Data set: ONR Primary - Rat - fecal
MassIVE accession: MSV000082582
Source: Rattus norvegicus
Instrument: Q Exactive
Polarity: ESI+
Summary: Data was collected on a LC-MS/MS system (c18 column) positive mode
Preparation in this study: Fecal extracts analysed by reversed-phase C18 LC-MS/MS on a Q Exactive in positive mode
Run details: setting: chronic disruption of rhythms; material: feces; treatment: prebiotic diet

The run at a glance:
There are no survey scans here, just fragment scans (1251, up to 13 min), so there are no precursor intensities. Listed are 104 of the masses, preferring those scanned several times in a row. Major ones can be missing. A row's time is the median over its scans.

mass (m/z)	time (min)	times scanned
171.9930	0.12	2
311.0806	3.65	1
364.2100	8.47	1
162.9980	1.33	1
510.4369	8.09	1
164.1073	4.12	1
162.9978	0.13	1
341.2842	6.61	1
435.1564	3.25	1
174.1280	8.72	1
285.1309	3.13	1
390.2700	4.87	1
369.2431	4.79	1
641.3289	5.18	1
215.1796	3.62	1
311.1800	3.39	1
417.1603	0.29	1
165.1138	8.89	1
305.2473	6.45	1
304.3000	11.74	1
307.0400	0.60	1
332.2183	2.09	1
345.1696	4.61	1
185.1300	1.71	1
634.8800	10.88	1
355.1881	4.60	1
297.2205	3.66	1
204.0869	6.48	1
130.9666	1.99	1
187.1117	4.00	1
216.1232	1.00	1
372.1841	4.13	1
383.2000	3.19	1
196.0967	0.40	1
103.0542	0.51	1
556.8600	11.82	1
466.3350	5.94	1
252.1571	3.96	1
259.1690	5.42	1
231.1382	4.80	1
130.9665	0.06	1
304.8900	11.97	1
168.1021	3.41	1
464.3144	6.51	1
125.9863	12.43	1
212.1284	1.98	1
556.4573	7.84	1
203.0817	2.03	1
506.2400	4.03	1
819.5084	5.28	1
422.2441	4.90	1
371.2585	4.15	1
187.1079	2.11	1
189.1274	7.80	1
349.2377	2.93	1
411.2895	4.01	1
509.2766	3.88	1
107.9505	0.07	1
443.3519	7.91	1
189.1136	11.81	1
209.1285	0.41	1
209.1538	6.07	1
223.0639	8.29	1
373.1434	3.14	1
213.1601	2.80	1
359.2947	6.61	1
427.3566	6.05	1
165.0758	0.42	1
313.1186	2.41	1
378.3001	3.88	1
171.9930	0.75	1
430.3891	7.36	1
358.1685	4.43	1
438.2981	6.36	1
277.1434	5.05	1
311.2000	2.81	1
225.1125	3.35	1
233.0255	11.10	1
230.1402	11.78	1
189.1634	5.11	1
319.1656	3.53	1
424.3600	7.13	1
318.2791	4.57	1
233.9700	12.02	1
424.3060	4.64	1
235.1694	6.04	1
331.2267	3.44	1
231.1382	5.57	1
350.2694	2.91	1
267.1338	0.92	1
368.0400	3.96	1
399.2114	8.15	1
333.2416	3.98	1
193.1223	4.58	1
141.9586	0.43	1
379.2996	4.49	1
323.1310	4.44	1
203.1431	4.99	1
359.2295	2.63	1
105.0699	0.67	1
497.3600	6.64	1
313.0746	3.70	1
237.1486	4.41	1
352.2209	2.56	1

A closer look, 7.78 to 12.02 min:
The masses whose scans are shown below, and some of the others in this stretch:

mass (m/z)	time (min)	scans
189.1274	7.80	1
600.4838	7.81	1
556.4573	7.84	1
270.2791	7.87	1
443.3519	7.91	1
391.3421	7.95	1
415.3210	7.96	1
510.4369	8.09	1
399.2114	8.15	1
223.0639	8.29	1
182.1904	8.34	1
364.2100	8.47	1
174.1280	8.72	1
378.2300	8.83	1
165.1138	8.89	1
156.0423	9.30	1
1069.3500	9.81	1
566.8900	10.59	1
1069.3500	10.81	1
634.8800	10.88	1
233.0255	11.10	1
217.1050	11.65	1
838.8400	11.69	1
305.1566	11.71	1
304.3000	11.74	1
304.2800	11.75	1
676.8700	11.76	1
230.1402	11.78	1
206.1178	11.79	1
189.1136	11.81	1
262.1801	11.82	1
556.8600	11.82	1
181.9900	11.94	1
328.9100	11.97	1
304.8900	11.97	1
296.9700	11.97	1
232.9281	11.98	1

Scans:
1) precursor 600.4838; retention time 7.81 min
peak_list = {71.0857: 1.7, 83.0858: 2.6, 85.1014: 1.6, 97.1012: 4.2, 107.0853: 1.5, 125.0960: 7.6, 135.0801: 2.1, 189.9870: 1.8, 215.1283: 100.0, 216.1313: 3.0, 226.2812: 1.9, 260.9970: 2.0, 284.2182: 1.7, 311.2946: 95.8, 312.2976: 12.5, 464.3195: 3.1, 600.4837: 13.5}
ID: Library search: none. Tentative formulas, best first: C34H66NO7+ 0.89. Under C34H66NO7+: fragments: 311.2946 C20H39O2+, 215.1283 C11H19O4+, 125.0960 C8H13O+, 97.1012 C7H13+.

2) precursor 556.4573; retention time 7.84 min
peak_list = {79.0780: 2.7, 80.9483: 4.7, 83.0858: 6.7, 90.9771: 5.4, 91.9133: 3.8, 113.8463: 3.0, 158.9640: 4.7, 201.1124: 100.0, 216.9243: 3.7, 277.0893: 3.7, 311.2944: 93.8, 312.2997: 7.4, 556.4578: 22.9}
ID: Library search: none. Tentative formulas, best first: C32H62NO6+ 0.66. Under C32H62NO6+: peaks explained: 311.2944 C20H39O2+, 201.1124 C10H17O4+, 83.0858 C6H11+.

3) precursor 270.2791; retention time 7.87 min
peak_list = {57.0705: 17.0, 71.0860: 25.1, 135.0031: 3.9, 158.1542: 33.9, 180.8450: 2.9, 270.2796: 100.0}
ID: C17H36NO+; most likely C17H35NO as [M+H]+. No structure assigned. Estimated probability 0.97.
Possible structures for C17H35NO [M+H]+ (probability):
  N,N-bis(2-ethylhexyl)formamide, CCCCC(CC)CN(C=O)CC(CC)CCCC (0.28)
  N,N-dioctylformamide, CCCCCCCCN(C=O)CCCCCCCC (0.06)
  N-octylnonanamide, CCCCCCCCNC(=O)CCCCCCCC (0.04)
  other (0.62)
Fragment ions:
  m/z 57.0705 C4H9+
  m/z 71.0860 C5H11+ (loss of C12H25NO)
  m/z 158.1542 C9H20NO+ (loss of C8H16)
  m/z 270.2796 precursor

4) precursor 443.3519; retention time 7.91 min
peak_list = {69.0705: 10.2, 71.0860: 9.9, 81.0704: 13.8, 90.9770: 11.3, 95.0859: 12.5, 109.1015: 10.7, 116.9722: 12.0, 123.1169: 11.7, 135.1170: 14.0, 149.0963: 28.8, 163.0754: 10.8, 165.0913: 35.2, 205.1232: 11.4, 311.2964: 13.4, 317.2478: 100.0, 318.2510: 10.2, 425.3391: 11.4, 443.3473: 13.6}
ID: Composition C29H47O3+; not identified further. Estimated probability 1.00.
Fragment ions:
  m/z 69.0705 C5H9+
  m/z 71.0860 C5H11+
  m/z 81.0704 C6H9+
  m/z 95.0859 C7H11+
  m/z 109.1015 C8H13+
  m/z 123.1169 C9H15+
  m/z 135.1170 C10H15+
  m/z 149.0963 C10H13O+
  m/z 163.0754 C10H11O2+
  m/z 165.0913 C10H13O2+
  m/z 205.1232 C13H17O2+
  m/z 317.2478 C21H33O2+ (loss of C8H14O)

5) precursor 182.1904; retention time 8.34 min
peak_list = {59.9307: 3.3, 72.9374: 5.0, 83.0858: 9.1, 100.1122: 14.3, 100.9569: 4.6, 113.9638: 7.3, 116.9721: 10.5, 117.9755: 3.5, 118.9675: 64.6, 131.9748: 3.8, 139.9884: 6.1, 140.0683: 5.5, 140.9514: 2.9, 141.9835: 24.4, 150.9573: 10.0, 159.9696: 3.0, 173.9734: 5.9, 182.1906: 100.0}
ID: Composition C12H24N+; not identified further.

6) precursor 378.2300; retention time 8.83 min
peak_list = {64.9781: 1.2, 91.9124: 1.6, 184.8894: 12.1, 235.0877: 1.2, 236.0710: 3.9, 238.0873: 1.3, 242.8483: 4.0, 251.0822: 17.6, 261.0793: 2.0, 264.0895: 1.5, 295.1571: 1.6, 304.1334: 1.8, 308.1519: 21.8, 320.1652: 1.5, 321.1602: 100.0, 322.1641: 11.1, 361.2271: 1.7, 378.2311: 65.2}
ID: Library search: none. Tentative formulas, best first: C21H33ClN3O+ 0.09.

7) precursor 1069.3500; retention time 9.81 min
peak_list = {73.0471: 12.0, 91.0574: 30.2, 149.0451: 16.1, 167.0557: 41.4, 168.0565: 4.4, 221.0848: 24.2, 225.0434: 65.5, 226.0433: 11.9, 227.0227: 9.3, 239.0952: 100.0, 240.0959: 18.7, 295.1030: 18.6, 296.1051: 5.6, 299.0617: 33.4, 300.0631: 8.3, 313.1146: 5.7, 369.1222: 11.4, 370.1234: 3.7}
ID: Likely siloxane background ion. Estimated probability 0.95.

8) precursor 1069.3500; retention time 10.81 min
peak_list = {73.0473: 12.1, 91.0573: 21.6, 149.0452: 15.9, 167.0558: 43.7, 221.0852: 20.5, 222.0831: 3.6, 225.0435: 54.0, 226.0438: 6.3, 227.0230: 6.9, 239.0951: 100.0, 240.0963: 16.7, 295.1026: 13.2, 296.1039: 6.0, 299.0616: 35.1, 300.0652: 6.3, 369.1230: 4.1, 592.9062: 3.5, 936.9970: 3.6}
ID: Likely siloxane background ion. Estimated probability 0.95.

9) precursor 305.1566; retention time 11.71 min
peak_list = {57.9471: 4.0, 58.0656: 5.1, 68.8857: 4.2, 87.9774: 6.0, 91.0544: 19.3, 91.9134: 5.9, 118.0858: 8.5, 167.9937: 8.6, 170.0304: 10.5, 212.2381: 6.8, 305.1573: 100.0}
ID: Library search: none. No confident formula. Low-mass fragments fit 118.0858 C5H12NO2+, 91.0544 C7H7+, 58.0656 C3H8N+.

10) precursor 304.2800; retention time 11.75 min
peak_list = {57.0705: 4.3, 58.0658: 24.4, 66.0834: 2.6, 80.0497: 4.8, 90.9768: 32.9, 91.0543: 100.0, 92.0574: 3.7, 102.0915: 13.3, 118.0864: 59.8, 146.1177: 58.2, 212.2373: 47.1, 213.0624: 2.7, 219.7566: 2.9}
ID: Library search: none. No confident formula. Low-mass fragments fit 102.0915 C5H12NO+, 91.0543 C7H7+, 58.0658 C3H8N+.

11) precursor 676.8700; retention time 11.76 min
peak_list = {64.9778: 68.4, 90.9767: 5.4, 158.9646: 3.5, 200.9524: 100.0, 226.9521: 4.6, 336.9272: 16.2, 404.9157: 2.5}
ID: Likely inorganic or metal-containing ion. Estimated probability 0.80.

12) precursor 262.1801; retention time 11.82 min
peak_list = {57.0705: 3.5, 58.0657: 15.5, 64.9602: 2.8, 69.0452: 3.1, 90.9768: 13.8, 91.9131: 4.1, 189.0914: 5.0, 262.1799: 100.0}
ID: Composition C16H24NO2+; not identified further. This scan alone may not settle the call. Estimated probability 0.96.
Possible structures for C16H25NO3 [M+H-H2O]+ (probability):
  Axomadol, COc1cccc(C2(O)CC(O)CCC2CN(C)C)c1 (0.27)
  other (0.73)
Fragment ions:
  m/z 57.0705 C4H9+
  m/z 58.0657 C3H8N+
  m/z 189.0914 C12H13O2+ (loss of C4H11N)
  m/z 262.1799 precursor

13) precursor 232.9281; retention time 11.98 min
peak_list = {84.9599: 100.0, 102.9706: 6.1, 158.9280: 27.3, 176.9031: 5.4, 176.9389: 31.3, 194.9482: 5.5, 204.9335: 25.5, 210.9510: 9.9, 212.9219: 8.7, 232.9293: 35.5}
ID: Likely inorganic or metal-containing ion. Estimated probability 0.80.

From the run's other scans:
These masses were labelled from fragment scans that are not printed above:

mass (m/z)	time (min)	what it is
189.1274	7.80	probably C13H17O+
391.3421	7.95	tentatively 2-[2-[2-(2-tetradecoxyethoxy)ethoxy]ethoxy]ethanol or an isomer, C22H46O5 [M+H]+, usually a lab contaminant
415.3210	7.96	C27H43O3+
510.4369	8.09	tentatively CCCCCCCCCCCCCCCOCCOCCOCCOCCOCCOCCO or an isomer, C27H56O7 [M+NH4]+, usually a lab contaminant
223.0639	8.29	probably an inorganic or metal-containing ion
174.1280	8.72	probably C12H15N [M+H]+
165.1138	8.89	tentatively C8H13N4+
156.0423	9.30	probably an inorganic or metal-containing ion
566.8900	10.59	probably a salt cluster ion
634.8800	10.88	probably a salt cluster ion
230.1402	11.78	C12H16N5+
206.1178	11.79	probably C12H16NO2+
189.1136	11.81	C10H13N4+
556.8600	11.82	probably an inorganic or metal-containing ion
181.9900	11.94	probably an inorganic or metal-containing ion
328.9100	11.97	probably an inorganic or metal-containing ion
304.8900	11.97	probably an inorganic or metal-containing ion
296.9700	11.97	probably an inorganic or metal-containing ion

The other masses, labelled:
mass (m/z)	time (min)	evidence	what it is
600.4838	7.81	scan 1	not assigned
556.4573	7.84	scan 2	not assigned
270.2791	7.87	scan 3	probably C17H35NO [M+H]+
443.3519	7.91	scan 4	C29H47O3+
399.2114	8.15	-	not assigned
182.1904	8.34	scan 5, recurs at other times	probably C12H24N+ (perhaps background, or a peak's tail)
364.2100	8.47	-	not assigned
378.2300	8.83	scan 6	not assigned
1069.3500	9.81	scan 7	probably a siloxane background ion
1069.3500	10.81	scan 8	probably a siloxane background ion
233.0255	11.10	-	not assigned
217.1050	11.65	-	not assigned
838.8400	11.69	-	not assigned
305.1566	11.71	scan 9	not assigned
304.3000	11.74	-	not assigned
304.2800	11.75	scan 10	not assigned
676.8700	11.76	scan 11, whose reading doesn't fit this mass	not assigned
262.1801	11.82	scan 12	probably C16H24NO2+
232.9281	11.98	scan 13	probably an inorganic or metal-containing ion